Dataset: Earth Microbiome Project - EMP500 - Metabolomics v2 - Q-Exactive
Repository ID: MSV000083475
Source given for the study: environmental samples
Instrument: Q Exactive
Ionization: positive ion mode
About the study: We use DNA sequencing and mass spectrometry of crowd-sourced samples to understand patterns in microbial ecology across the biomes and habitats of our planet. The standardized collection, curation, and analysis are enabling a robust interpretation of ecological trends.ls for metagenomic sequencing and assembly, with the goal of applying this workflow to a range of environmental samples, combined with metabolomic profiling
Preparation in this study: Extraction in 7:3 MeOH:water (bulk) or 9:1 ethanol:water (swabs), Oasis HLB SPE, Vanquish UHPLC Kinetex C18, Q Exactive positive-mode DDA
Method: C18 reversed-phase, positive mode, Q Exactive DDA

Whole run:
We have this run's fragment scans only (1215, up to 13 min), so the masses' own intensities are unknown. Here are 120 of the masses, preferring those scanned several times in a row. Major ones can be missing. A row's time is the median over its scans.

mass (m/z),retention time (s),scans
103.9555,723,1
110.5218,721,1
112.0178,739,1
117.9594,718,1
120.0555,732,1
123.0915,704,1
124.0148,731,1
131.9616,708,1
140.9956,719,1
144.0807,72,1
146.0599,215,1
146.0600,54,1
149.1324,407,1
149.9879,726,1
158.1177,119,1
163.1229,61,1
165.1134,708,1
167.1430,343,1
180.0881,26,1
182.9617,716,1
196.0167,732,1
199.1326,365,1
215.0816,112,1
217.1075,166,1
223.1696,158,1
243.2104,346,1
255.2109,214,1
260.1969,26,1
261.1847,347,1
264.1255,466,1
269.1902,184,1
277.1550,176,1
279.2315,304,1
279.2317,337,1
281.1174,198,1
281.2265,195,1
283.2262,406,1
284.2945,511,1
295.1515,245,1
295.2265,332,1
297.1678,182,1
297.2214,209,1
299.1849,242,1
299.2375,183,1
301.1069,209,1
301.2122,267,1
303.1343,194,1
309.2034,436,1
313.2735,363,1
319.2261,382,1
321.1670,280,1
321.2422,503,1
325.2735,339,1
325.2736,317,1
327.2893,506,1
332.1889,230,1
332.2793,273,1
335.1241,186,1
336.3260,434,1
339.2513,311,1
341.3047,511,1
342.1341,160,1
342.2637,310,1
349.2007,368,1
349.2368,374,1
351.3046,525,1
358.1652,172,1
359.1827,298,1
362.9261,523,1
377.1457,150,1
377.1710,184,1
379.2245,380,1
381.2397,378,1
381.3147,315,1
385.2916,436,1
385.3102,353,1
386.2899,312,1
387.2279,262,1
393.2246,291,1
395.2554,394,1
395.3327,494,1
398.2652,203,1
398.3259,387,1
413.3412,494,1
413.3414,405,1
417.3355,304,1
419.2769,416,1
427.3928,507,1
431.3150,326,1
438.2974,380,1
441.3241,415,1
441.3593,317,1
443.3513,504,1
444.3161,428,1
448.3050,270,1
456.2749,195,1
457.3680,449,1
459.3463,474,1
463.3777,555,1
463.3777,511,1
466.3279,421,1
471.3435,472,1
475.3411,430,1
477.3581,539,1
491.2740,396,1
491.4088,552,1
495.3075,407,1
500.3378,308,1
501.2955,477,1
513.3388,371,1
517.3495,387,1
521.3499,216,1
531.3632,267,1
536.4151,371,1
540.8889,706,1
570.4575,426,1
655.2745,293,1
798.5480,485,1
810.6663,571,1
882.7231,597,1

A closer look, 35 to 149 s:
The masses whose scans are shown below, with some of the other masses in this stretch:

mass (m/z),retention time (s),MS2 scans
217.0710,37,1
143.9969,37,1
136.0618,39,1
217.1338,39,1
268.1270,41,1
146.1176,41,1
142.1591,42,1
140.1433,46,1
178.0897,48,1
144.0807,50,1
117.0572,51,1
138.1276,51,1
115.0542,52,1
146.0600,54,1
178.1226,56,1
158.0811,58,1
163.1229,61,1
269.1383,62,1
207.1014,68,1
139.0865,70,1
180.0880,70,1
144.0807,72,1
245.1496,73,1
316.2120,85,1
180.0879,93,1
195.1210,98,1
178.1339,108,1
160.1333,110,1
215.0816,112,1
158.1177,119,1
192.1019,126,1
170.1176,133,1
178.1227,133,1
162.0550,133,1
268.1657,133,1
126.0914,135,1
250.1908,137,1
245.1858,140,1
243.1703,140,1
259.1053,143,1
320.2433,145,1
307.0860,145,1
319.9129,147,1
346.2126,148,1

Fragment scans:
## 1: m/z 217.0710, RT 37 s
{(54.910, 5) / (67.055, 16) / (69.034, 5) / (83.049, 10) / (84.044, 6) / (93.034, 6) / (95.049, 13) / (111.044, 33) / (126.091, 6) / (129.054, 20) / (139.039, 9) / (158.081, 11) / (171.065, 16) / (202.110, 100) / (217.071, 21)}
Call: The ion is C9H13O6+. This scan alone may not settle the call.

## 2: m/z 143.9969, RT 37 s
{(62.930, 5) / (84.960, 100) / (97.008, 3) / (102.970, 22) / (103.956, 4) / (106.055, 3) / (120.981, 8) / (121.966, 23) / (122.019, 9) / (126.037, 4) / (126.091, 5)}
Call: Likely inorganic or metal-containing ion. Confidence 0.80.

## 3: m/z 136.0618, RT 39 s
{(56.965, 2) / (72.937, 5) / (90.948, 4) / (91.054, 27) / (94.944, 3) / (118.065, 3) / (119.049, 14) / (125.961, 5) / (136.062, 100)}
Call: The ion is C5H6N5+.

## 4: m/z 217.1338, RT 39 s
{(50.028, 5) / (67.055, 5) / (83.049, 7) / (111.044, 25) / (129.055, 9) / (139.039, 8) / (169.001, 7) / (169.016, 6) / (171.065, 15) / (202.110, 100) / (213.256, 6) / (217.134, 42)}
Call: Formula candidates: C13H17N2O+, score 0.64. The first would be C13H16N2O as [M+H]+. If C13H17N2O+: assigned ions: 83.049 C5H7O+, 67.055 C5H7+.

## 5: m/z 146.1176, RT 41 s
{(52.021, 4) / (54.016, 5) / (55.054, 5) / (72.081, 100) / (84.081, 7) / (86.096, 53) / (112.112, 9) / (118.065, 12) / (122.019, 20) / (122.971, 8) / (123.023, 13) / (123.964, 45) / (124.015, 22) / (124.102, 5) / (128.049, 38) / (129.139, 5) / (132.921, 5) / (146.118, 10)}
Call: The ion is C7H16NO2+. Confidence 1.00.
Peak formulas, by exact mass:
  55.054 C4H7+ (C3H9NO2 lost)
  72.081 C4H10N+ (C3H6O2 lost)
  84.081 C5H10N+ (C2H6O2 lost)
  86.096 C5H12N+ (C2H4O2 lost)
  146.118 C7H16NO2+ precursor

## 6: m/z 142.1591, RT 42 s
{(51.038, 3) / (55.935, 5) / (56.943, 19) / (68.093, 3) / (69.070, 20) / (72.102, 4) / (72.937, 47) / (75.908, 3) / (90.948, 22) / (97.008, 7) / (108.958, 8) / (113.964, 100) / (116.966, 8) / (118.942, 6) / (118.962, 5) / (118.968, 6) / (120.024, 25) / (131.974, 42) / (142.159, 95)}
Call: The ion is C9H20N+. Some main peaks are unassigned, so the spectrum may be mixed.

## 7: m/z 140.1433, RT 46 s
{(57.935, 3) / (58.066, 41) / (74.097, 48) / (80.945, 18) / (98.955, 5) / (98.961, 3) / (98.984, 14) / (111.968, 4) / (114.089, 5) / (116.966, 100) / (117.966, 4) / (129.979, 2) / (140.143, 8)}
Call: The ion is C9H18N+.

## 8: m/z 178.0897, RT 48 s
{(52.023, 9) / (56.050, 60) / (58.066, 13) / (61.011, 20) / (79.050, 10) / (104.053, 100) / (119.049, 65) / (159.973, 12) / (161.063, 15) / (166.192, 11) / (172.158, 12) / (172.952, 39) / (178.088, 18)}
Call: Tentatively Methionine ethyl ester, CCOC(=O)C(N)CCSC (C7H15NO2S, [M+H]+). This spectrum alone may not be enough to confirm it. Confidence 0.53.
Peak formulas, by exact mass:
  56.050 C3H6N+
  58.066 C3H8N+
  61.011 C2H5S+
  104.053 C4H10NS+ (C3H6O2 lost)
  161.063 C7H13O2S+ (NH3 lost)
  178.088 C7H16NO2S+ precursor
Candidates for C7H15NO2S [M+H]+, with the chance of each:
  Methionine ethyl ester, CCOC(=O)C(N)CCSC: 0.53
  not listed: 0.47

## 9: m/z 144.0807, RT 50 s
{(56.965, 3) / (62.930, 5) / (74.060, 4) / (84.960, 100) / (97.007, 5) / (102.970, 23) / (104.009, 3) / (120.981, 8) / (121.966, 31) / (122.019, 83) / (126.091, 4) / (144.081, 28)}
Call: Ion formula probably C10H10N+. This scan alone may not settle the call. Some main peaks are unassigned, so the spectrum may be mixed.

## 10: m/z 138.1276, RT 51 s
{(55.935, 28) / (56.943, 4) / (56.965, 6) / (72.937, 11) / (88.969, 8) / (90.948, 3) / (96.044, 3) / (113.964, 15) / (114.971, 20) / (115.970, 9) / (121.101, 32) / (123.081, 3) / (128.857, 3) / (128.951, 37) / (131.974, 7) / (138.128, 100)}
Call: The ion is C9H16N+. This scan alone may not settle the call.

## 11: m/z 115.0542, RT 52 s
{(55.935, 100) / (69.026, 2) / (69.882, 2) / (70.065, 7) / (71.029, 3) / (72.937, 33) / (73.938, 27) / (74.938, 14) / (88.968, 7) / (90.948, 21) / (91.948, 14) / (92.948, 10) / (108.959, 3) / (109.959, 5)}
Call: Likely inorganic or metal-containing ion. Confidence 0.80.

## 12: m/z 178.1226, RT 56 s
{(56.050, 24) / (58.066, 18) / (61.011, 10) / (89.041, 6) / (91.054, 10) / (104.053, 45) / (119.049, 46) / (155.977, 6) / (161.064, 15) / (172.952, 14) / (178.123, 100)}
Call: The ion is C11H16NO+. Confidence 0.99.
Peak formulas, by exact mass:
  56.050 C3H6N+
  58.066 C3H8N+
  91.054 C7H7+ (C4H9NO lost)
  119.049 C8H7O+ (C3H9N lost)
  178.123 C11H16NO+ precursor
Candidates for C11H16NO [M]+, with the chance of each:
  trimethyl(phenacyl)azanium, C[N+](C)(C)CC(=O)c1ccccc1: 0.24
  (2-formylphenyl)methyl-trimethylazanium, C[N+](C)(C)Cc1ccccc1C=O: 0.14
  not listed: 0.62

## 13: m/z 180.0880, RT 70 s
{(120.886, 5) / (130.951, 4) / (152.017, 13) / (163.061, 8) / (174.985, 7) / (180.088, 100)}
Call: Ion formula probably C7H10N5O+.

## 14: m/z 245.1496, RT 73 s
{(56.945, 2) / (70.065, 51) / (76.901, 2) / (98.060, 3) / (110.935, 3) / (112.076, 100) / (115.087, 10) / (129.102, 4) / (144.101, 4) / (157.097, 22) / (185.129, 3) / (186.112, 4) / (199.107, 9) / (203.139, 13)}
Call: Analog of 2,5-Bis(acetylamino)pentanoic acid (CC(=O)NCCCC(NC(C)=O)C(=O)O); mass difference +28.0313, +C2H4. Formula C11H20N2O4, [M+H]+. The formula is firmer than the structure.
Peak formulas, by exact mass:
  70.065 C4H8N+
  112.076 C6H10NO+
  115.087 C5H11N2O+
  129.102 C6H13N2O+
  144.101 C7H14NO2+
  157.097 C7H13N2O2+ (C4H8O2 lost)
  186.112 C9H16NO3+ (C2H5NO lost)
  199.107 C9H15N2O3+ (C2H6O lost)
  203.139 C9H19N2O3+ (C2H2O lost)

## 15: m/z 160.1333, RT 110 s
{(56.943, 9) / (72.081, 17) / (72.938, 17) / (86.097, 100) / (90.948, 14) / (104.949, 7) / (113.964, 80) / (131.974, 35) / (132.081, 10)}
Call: The ion is C8H18NO2+.

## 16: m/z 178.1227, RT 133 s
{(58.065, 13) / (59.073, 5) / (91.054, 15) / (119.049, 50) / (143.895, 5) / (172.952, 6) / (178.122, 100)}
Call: The ion is C11H16NO+. Confidence 1.00.
Peak formulas, by exact mass:
  58.065 C3H8N+
  91.054 C7H7+ (C4H9NO lost)
  119.049 C8H7O+ (C3H9N lost)
  178.122 C11H16NO+ precursor
Candidates for C11H16NO [M]+, with the chance of each:
  (3-formylphenyl)methyl-trimethylazanium, C[N+](C)(C)Cc1cccc(C=O)c1: 0.34
  (2-formylphenyl)methyl-trimethylazanium, C[N+](C)(C)Cc1ccccc1C=O: 0.27
  trimethyl(phenacyl)azanium, C[N+](C)(C)CC(=O)c1ccccc1: 0.16
  (4-formylphenyl)methyl-trimethylazanium, C[N+](C)(C)Cc1ccc(C=O)cc1: 0.04
  not listed: 0.19

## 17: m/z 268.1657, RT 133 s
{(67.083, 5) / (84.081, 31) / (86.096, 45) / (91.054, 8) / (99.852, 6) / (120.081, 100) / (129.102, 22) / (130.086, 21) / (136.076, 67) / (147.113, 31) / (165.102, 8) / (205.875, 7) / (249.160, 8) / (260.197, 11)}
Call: Ion formula probably C13H22N3O3+. This scan alone may not settle the call. Confidence 0.80.
Peak formulas, by exact mass:
  84.081 C5H10N+
  86.096 C5H12N+
  91.054 C7H7+
  120.081 C8H10N+
  129.102 C6H13N2O+
  130.086 C6H12NO2+
  136.076 C8H10NO+
  147.113 C6H15N2O2+
  165.102 C9H13N2O+

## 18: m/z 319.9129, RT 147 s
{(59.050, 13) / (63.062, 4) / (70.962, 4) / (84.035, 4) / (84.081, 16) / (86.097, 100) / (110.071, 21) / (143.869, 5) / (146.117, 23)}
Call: Small ions: 110.071 C5H8N3+, 86.097 C5H12N+, 84.081 C5H10N+, 59.050 C3H7O+. Possible markers: 110.071 (histidine immonium), 86.097 (leucine or isoleucine immonium), 84.081 (lysine or pipecolate immonium).

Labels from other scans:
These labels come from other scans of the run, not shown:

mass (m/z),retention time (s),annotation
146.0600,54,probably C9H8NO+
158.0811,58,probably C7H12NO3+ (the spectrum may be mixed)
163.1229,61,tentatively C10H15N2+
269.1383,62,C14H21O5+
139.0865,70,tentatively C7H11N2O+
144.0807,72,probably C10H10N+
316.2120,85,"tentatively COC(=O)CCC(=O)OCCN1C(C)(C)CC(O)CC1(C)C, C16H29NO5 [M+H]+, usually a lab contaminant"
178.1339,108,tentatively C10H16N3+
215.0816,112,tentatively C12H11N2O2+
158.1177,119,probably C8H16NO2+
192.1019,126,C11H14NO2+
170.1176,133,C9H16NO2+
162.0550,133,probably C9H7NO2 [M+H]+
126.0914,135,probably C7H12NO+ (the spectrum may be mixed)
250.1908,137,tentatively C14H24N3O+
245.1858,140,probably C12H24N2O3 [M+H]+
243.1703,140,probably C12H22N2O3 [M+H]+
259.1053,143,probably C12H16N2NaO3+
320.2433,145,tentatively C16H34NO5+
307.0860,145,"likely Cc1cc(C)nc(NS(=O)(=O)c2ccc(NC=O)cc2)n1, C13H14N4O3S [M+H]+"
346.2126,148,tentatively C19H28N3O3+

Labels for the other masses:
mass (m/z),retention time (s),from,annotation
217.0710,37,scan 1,probably C9H13O6+
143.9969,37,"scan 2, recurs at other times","probably an inorganic or metal-containing ion (perhaps background, or a peak's tail)"
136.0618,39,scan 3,probably C5H6N5+
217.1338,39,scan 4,unknown
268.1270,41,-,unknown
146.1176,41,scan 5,C7H16NO2+
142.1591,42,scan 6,probably C9H20N+ (the spectrum may be mixed)
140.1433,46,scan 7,probably C9H18N+
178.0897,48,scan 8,"tentatively Methionine ethyl ester, C7H15NO2S [M+H]+"
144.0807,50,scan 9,tentatively C10H10N+ (the spectrum may be mixed)
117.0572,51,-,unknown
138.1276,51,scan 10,probably C9H16N+
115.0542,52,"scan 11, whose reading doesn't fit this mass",unknown
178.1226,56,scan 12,C11H16NO+
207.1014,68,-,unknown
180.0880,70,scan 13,tentatively C7H10N5O+
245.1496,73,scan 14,probably C11H20N2O4 [M+H]+
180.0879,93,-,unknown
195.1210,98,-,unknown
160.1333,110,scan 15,probably C8H18NO2+
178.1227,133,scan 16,C11H16NO+
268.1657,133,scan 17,tentatively C13H22N3O3+
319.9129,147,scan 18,unknown